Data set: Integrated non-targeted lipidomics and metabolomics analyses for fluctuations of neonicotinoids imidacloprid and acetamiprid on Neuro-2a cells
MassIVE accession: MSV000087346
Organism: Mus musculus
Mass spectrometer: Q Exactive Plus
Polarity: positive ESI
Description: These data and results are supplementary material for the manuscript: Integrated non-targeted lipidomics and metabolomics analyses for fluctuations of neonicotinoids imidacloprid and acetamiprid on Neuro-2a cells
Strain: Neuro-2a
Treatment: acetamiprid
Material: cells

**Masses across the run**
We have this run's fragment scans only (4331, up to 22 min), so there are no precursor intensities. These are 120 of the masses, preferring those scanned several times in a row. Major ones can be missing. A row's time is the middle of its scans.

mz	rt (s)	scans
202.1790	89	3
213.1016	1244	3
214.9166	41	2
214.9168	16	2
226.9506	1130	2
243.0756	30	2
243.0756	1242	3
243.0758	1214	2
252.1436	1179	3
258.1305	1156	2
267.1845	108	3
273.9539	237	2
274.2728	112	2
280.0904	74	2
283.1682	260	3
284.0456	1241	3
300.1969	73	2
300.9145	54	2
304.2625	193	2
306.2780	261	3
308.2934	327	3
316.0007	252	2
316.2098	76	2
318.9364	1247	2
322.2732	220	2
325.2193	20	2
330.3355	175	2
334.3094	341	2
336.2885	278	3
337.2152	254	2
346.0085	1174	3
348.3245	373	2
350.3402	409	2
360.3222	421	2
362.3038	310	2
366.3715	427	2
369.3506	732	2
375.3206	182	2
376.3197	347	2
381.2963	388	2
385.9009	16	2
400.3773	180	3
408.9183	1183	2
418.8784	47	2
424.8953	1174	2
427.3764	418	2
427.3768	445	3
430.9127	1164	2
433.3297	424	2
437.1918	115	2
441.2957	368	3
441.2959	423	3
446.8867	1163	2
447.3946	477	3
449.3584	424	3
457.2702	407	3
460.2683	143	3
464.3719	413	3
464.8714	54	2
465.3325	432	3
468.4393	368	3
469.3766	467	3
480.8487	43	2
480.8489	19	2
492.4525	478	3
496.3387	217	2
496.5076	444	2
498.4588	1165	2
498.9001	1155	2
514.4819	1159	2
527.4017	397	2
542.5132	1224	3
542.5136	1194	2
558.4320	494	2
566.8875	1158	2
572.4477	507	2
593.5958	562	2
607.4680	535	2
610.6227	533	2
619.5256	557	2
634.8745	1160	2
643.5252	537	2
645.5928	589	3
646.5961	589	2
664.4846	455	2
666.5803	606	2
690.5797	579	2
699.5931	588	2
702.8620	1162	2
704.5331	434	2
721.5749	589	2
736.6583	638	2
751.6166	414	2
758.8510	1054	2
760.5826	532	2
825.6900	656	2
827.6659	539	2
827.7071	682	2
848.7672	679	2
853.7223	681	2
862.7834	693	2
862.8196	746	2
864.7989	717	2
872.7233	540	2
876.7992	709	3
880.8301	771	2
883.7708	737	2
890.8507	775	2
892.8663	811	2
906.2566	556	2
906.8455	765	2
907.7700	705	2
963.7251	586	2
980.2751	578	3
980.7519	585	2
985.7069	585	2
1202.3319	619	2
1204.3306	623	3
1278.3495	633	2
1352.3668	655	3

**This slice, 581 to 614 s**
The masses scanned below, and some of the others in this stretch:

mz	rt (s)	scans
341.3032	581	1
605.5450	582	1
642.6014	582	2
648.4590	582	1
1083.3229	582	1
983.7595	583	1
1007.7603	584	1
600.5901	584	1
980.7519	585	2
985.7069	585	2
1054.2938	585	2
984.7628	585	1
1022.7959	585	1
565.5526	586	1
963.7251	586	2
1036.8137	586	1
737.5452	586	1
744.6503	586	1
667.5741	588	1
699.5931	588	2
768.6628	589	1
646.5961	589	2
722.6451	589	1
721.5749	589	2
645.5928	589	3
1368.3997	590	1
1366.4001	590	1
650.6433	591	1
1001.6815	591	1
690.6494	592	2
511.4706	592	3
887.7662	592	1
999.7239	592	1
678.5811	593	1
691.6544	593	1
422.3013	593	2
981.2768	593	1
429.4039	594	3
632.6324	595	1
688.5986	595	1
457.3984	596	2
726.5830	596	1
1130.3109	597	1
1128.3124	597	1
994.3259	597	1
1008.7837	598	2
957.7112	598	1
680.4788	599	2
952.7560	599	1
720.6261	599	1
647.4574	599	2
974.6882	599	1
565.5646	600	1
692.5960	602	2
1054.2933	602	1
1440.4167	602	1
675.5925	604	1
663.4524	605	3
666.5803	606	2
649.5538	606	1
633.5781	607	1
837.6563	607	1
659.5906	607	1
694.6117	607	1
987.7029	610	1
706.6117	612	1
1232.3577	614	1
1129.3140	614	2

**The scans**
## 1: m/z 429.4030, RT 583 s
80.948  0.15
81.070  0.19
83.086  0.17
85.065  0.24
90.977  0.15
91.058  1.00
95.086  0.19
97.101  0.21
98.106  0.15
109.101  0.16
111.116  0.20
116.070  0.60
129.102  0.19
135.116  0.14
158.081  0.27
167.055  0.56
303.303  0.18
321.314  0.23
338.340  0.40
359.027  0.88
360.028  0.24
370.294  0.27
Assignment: Mass differences fit C3H9NO2 to 338.340. Small ions: 135.116 C10H15+, 116.070 C5H10NO2+, 111.116 C8H15+, 109.101 C8H13+, 97.101 C7H13+, 95.086 C7H11+, 85.065 C5H9O+, 83.086 C6H11+, 81.070 C6H9+. No formula scored well. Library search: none.

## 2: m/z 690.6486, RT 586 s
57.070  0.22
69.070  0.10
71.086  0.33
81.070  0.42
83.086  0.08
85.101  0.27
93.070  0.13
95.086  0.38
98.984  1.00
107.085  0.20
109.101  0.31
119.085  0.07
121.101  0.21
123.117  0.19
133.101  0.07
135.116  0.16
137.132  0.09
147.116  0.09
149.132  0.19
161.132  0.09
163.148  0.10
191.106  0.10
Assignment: Small ions: 163.148 C12H19+, 161.132 C12H17+, 149.132 C11H17+, 147.116 C11H15+, 137.132 C10H17+, 135.116 C10H15+, 133.101 C10H13+, 119.085 C9H11+, 109.101 C8H13+, 107.085 C8H11+, 95.086 C7H11+, 93.070 C7H9+, 85.101 C6H13+, 83.086 C6H11+, 81.070 C6H9+, 71.086 C5H11+, 69.070 C5H9+, 57.070 C4H9+. No formula scored well. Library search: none.

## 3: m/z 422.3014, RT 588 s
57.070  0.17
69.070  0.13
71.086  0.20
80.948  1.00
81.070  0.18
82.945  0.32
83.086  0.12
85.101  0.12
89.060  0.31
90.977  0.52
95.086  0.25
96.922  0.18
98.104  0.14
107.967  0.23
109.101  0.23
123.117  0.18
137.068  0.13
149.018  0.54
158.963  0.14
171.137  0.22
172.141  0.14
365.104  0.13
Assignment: Ion formula probably C23H45KNO3+. Another ion of the same compound would help confirm this. Much of the strong signal is not assigned to this ion.

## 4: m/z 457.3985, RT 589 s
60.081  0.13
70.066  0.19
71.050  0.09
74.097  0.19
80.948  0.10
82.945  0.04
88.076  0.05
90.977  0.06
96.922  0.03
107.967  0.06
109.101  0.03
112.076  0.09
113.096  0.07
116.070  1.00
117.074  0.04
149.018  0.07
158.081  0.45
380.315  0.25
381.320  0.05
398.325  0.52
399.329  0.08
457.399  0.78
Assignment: Mass differences fit C3H9N to 398.325. Ranked ion formulas (unconfirmed): C26H53N2O4+ 0.60. Top candidate: [M+H]+ of C26H52N2O4. Under C26H53N2O4+: assigned product ions: 398.325 C23H44NO4+, 380.315 C23H42NO3+, 158.081 C7H12NO3+, 116.070 C5H10NO2+, 113.096 C7H13O+, 112.076 C6H10NO+, 88.076 C4H10NO+, 74.097 C4H12N+, 71.050 C4H7O+, 70.066 C4H8N+, 60.081 C3H10N+. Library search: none.

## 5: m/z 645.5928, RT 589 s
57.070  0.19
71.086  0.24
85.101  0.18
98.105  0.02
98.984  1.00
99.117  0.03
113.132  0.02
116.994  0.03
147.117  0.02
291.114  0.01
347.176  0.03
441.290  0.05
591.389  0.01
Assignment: Ion C39H82O4P+, likely [M+H]+ of C39H81O4P; structure open. Estimated probability 0.77.
Possible structures for C39H81O4P [M+H]+ (probability):
tris(11-methyldodecyl) phosphate, CC(C)CCCCCCCCCCOP(=O)(OCCCCCCCCCCC(C)C)OCCCCCCCCCCC(C)C: 0.06
tritridecyl phosphate, CCCCCCCCCCCCCOP(=O)(OCCCCCCCCCCCCC)OCCCCCCCCCCCCC: 0.05
none of these: 0.89
Fragment ions:
98.984 H4O4P+
85.101 C6H13+
71.086 C5H11+
57.070 C4H9+

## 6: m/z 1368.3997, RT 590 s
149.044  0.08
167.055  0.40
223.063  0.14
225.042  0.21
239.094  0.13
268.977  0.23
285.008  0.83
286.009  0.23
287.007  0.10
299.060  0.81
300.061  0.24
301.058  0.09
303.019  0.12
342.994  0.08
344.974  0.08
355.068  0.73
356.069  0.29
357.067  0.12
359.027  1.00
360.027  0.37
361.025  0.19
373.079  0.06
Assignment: Likely siloxane background ion. Estimated probability 0.95.

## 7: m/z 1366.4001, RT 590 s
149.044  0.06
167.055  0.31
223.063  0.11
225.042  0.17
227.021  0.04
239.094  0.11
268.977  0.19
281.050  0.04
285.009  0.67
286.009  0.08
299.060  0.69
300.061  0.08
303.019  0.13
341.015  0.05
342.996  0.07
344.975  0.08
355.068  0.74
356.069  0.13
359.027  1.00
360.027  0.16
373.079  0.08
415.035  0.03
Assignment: Likely siloxane background ion. Estimated probability 0.95.

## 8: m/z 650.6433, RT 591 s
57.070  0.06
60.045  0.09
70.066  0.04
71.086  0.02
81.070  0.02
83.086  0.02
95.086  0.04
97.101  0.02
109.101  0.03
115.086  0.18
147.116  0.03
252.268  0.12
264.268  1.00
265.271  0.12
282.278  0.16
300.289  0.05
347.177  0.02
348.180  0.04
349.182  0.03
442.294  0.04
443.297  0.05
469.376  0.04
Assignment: [M+H]+ of Cer 18:1;O2/24:0, C42H83NO3 (rule-based lipid annotation).
Fragment ions:
300.289 C18H38NO2+
282.278 C18H36NO+
264.268 C18H34N+
252.268 C17H34N+
95.086 C7H11+
60.045 C2H6NO+
57.070 C4H9+

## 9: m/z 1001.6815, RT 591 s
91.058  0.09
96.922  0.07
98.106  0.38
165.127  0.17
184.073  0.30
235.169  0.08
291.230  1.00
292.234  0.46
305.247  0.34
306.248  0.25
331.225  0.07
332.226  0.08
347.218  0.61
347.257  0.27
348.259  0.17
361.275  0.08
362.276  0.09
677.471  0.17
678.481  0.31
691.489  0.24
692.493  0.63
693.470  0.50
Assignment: No formula scored well. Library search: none.

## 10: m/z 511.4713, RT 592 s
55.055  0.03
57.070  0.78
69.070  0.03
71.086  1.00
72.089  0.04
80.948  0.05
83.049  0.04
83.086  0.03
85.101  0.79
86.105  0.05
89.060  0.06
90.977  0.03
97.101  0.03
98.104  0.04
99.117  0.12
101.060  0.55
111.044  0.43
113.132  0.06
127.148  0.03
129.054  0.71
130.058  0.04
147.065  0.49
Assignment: The ion is C32H63O4+. A better scan would help confirm this. Estimated probability 0.94.
Fragment ions:
147.065 C6H11O4+
129.054 C6H9O3+
113.132 C8H17+
111.044 C6H7O2+
101.060 C5H9O2+
99.117 C7H15+
85.101 C6H13+
83.049 C5H7O+
71.086 C5H11+
57.070 C4H9+

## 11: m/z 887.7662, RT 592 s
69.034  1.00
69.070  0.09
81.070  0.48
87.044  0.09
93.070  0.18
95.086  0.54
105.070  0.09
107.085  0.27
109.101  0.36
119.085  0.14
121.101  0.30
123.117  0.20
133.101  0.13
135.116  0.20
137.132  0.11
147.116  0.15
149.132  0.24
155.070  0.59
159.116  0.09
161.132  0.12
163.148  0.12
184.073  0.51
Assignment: Small ions: 163.148 C12H19+, 161.132 C12H17+, 159.116 C12H15+, 149.132 C11H17+, 147.116 C11H15+, 137.132 C10H17+, 135.116 C10H15+, 133.101 C10H13+, 119.085 C9H11+, 109.101 C8H13+, 107.085 C8H11+, 105.070 C8H9+, 95.086 C7H11+, 93.070 C7H9+, 87.044 C4H7O2+, 81.070 C6H9+, 69.070 C5H9+, 69.034 C4H5O+. No formula scored well. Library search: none. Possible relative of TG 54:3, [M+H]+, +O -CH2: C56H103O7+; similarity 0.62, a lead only.

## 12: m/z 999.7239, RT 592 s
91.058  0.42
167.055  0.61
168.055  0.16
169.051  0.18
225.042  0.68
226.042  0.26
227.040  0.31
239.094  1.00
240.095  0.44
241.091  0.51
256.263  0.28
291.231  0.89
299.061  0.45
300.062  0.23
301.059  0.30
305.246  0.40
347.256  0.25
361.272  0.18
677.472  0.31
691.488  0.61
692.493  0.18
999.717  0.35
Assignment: No formula scored well. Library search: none.

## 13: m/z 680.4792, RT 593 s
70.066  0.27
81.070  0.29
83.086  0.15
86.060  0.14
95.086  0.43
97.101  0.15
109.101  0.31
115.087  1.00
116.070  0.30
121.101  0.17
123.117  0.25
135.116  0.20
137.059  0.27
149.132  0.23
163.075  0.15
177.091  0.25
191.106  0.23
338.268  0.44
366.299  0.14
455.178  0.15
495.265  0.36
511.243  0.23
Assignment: Ion formula probably C42H67NO4P+. Another ion of the same compound would help confirm this. Estimated probability 0.50.
Fragment ions:
495.265 C30H40O4P+ (loss of C12H27N)
149.132 C11H17+
135.116 C10H15+
109.101 C8H13+
97.101 C7H13+
95.086 C7H11+
83.086 C6H11+
81.070 C6H9+

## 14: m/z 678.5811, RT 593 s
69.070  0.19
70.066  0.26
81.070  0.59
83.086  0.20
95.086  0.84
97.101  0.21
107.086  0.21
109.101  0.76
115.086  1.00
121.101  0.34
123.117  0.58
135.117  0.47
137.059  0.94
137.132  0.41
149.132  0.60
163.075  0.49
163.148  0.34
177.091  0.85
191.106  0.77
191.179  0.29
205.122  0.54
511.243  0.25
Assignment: Small ions: 163.148 C12H19+, 149.132 C11H17+, 137.132 C10H17+, 135.117 C10H15+, 115.086 C5H11N2O+, 109.101 C8H13+, 107.086 C8H11+, 97.101 C7H13+, 95.086 C7H11+, 83.086 C6H11+, 81.070 C6H9+, 70.066 C4H8N+, 69.070 C5H9+. Commonly read as 70.066 (proline immonium), though other structures fit. No formula scored well. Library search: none.

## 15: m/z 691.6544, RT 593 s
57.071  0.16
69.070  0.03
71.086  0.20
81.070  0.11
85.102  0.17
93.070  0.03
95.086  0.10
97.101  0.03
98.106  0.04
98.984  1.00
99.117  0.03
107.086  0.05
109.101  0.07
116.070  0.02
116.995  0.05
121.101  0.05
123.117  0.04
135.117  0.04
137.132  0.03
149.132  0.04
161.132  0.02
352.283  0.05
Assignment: Small ions: 109.101 C8H13+, 107.086 C8H11+, 95.086 C7H11+, 85.102 C6H13+, 81.070 C6H9+, 71.086 C5H11+, 57.071 C4H9+. No formula scored well. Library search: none.

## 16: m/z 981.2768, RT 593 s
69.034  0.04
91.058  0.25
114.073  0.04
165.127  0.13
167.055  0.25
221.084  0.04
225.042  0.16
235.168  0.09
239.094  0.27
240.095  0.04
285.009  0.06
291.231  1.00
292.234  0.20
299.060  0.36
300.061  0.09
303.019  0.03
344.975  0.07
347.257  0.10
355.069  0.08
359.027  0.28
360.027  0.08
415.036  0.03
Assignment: Likely siloxane background ion. A better scan would help confirm this. Estimated probability 0.93.

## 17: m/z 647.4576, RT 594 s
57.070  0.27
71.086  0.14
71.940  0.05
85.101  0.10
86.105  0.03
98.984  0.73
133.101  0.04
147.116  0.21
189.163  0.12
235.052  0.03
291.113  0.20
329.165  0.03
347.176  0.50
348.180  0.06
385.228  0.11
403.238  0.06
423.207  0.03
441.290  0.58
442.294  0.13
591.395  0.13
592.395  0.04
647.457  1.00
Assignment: Ion C42H64O3P+, likely [M+H]+ of C42H63O3P; structure open. Estimated probability 0.91. Likely class: Benzene and substituted derivatives.
Fragment ions:
647.457 precursor
591.395 C38H56O3P+ (loss of C4H8)
403.238 C24H36O3P+
347.176 C20H28O3P+
291.113 C16H20O3P+
235.052 C12H12O3P+
189.163 C14H21+
147.116 C11H15+
133.101 C10H13+
85.101 C6H13+
71.086 C5H11+
57.070 C4H9+

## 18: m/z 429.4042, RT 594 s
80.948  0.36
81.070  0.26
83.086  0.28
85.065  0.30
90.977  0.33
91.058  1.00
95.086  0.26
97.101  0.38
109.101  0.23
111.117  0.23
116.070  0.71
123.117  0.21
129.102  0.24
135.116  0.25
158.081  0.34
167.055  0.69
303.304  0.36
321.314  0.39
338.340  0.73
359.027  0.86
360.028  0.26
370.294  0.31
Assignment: Likely siloxane background ion. A better scan would help confirm this. Estimated probability 0.89.

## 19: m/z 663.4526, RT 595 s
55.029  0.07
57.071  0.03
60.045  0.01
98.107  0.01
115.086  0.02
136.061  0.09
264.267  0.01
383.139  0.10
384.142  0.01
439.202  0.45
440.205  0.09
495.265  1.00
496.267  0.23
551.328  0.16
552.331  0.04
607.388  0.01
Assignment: [M+H]+ of C42H63O4P, probably Tris(2,4-di-tert-butylphenyl)phosphate, CC(C)(C)c1ccc(OP(=O)(Oc2ccc(C(C)(C)C)cc2C(C)(C)C)Oc2ccc(C(C)(C)C)cc2C(C)(C)C)c(C(C)(C)C)c1. Estimated probability 0.82.
Possible structures for C42H63O4P [M+H]+ (probability):
Tris(2,4-di-tert-butylphenyl)phosphate, CC(C)(C)c1ccc(OP(=O)(Oc2ccc(C(C)(C)C)cc2C(C)(C)C)Oc2ccc(C(C)(C)C)cc2C(C)(C)C)c(C(C)(C)C)c1: 0.82
none of these: 0.18
Fragment ions:
551.328 C34H48O4P+ (loss of C8H16)
495.265 C30H40O4P+ (loss of C12H24)
439.202 C26H32O4P+
383.139 C22H24O4P+

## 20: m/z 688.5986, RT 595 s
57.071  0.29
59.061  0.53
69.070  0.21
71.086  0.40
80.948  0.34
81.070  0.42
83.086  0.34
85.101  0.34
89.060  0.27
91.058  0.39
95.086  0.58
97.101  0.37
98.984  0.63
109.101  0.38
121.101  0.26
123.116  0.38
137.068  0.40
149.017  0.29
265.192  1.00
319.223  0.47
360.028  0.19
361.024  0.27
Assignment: Appears at about the same time as scan 8, and together they fit one molecule, C42H83NO3, as [M+H]+ there and [M+K]+ here. Tentatively the lipid Cer 42:1;O2 (C42H83NO3, [M+K]+). Another ion of the same compound would help confirm this. Estimated probability 0.54.
Fragment ions:
265.192 C15H30KO+
109.101 C8H13+
98.984 C2H4KO2+
97.101 C7H13+
95.086 C7H11+
85.101 C6H13+
83.086 C6H11+
81.070 C6H9+
71.086 C5H11+
69.070 C5H9+
57.071 C4H9+

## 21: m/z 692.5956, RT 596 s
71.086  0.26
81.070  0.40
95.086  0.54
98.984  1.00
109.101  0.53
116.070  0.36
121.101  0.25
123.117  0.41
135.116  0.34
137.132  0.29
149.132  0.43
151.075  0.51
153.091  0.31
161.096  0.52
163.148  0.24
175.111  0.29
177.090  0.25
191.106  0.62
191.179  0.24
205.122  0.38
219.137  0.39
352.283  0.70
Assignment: Small ions: 163.148 C12H19+, 149.132 C11H17+, 137.132 C10H17+, 135.116 C10H15+, 116.070 C5H10NO2+, 109.101 C8H13+, 95.086 C7H11+, 81.070 C6H9+, 71.086 C5H11+. No formula scored well. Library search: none.

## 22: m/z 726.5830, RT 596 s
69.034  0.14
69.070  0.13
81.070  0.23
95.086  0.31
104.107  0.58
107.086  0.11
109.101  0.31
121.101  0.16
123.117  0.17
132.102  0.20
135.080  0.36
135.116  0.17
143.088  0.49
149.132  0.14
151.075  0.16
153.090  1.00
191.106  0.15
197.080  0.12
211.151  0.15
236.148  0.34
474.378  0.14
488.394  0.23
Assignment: Small ions: 149.132 C11H17+, 135.116 C10H15+, 135.080 C9H11O+, 132.102 C6H14NO2+, 109.101 C8H13+, 107.086 C8H11+, 104.107 C5H14NO+, 95.086 C7H11+, 81.070 C6H9+, 69.070 C5H9+, 69.034 C4H5O+. Commonly read as 104.107 (choline), though other structures fit. No formula scored well. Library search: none.

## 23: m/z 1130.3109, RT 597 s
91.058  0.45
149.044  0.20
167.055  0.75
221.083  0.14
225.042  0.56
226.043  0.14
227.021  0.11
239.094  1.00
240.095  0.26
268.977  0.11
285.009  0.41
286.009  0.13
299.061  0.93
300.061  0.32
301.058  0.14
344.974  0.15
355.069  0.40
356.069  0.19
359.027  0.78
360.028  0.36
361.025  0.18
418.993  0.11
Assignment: Likely siloxane background ion. Estimated probability 0.95.

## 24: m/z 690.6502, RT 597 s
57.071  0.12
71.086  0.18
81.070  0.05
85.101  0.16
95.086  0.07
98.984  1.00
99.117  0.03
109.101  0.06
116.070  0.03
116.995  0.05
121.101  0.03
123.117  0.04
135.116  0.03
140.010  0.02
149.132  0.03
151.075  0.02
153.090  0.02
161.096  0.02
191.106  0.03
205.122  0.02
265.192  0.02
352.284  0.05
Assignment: Small ions: 109.101 C8H13+, 95.086 C7H11+, 85.101 C6H13+, 81.070 C6H9+, 71.086 C5H11+, 57.071 C4H9+. No formula scored well. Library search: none.

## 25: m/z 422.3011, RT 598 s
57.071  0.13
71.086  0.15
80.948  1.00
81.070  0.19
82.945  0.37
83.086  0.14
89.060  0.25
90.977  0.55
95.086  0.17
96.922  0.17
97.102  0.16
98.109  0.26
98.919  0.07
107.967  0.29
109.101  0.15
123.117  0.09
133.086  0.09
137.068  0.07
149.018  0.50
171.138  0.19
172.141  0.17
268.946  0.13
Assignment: Small ions: 171.138 C10H19O2+, 133.086 C6H13O3+, 109.101 C8H13+, 97.102 C7H13+, 95.086 C7H11+, 89.060 C4H9O2+, 83.086 C6H11+, 81.070 C6H9+, 71.086 C5H11+. Commonly read as 89.060 (polyethylene glycol unit), though other structures fit. No formula scored well. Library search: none.

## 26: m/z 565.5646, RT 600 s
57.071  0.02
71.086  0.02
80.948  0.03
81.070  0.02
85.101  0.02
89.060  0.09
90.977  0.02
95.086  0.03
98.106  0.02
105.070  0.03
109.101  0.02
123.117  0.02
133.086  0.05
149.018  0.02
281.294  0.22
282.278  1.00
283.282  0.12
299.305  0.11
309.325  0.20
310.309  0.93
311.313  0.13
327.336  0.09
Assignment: [M+H]+ of C36H72N2O2; probably N-[2-(hexadecanoylamino)ethyl]octadecanamide, CCCCCCCCCCCCCCCCCC(=O)NCCNC(=O)CCCCCCCCCCCCCCC or a near isomer. Estimated probability 0.73. Likely class: Fatty Acyls.
Fragment ions:
327.336 C20H43N2O+
310.309 C20H40NO+
309.325 C20H41N2+
299.305 C18H39N2O+
282.278 C18H36NO+
281.294 C18H37N2+

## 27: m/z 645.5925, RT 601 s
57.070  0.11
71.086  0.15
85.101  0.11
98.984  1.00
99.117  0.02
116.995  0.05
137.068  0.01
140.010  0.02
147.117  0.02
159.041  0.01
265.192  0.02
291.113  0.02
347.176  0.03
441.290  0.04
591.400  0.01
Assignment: Ion C39H82O4P+, likely [M+H]+ of C39H81O4P; structure open. Estimated probability 0.77.
Possible structures for C39H81O4P [M+H]+ (probability):
tris(11-methyldodecyl) phosphate, CC(C)CCCCCCCCCCOP(=O)(OCCCCCCCCCCC(C)C)OCCCCCCCCCCC(C)C: 0.06
tritridecyl phosphate, CCCCCCCCCCCCCOP(=O)(OCCCCCCCCCCCCC)OCCCCCCCCCCCCC: 0.05
none of these: 0.89
Fragment ions:
98.984 H4O4P+
85.101 C6H13+
71.086 C5H11+
57.070 C4H9+

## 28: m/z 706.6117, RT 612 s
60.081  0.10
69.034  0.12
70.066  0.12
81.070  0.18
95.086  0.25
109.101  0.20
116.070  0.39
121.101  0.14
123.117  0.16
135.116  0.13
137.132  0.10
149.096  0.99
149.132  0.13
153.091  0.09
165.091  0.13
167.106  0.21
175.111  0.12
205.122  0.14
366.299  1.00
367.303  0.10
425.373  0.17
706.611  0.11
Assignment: Ranked ion formulas (unconfirmed): C47H80NO3+ 0.81. Under C47H80NO3+: fragment formulas: 366.299 C22H40NO3+, 205.122 C13H17O2+, 175.111 C12H15O+, 167.106 C10H15O2+, 165.091 C10H13O2+, 153.091 C9H13O2+, 149.132 C11H17+, 149.096 C10H13O+, 137.132 C10H17+, 135.116 C10H15+, 109.101 C8H13+, 95.086 C7H11+, 81.070 C6H9+, 69.034 C4H5O+. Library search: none.

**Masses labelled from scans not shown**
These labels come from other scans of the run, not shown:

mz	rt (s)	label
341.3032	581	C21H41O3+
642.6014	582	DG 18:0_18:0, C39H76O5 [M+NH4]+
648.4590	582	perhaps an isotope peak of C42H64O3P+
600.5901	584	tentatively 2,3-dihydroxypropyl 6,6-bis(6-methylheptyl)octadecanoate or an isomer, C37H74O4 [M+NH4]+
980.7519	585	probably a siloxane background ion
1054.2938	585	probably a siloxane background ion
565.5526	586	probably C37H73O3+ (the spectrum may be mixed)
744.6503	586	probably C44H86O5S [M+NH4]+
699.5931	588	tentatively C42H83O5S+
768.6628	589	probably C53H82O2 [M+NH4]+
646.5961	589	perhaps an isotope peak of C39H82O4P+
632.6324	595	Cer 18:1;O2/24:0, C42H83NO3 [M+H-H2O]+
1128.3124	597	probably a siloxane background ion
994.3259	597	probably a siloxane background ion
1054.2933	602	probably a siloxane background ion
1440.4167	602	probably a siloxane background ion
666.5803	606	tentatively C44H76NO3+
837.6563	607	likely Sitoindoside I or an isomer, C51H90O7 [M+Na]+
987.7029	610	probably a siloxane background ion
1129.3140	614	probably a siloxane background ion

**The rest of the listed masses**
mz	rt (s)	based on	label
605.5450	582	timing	probably [M+Na]+ of the molecule that gives 600.5901 (C37H74O4)
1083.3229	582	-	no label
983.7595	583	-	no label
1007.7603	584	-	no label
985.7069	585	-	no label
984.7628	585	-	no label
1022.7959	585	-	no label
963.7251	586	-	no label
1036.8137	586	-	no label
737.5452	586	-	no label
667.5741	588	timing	probably [M+Na]+ of the molecule that gives 645.5928 (C39H81O4P)
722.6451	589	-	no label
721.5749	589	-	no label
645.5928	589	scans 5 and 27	probably C39H81O4P [M+H]+
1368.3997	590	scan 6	probably a siloxane background ion
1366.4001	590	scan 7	probably a siloxane background ion
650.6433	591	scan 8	Cer 18:1;O2/24:0, C42H83NO3 [M+H]+
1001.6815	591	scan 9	no label
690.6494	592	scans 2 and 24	no label
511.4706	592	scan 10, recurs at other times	probably C32H63O4+ (perhaps background, or a peak's tail)
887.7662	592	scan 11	no label
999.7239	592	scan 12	no label
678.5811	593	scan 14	no label
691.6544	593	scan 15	no label
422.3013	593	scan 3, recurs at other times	tentatively C23H45KNO3+ (the spectrum may be mixed) (perhaps background, or a peak's tail)
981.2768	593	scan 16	probably a siloxane background ion
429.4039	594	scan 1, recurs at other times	no label (perhaps background, or a peak's tail)
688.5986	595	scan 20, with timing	probably [M+K]+ of the molecule that gives 650.6433 (Cer 18:1;O2/24:0)
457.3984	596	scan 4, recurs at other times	no label (perhaps background, or a peak's tail)
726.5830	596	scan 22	no label
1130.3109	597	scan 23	probably a siloxane background ion
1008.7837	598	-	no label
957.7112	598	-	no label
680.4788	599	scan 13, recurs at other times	tentatively C42H67NO4P+ (perhaps background, or a peak's tail)
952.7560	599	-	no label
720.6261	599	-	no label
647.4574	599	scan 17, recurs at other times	probably C42H63O3P [M+H]+ (perhaps background, or a peak's tail)
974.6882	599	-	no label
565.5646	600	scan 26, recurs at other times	likely N-[2-(hexadecanoylamino)ethyl]octadecanamide or an isomer, C36H72N2O2 [M+H]+, usually a lab contaminant (perhaps background, or a peak's tail)
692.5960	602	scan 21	no label
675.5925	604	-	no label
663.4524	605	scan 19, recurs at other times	likely Tris(2,4-di-tert-butylphenyl)phosphate, C42H63O4P [M+H]+, usually a lab contaminant (perhaps background, or a peak's tail)
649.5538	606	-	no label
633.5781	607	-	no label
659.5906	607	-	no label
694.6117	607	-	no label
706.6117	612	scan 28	no label
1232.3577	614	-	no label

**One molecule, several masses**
- At 584 s, 2 masses probably come from one molecule, tentatively 2,3-dihydroxypropyl 6,6-bis(6-methylheptyl)octadecanoate or an isomer (C37H74O4): 600.5901 [M+NH4]+ and 605.5450 [M+Na]+.
- At 589 s, 2 masses probably come from one molecule, C39H81O4P: 645.5928 [M+H]+ and 667.5741 [M+Na]+.
- At 591 s, 2 masses probably come from one molecule, Cer 18:1;O2/24:0 (C42H83NO3): 650.6433 [M+H]+ and 688.5986 [M+K]+.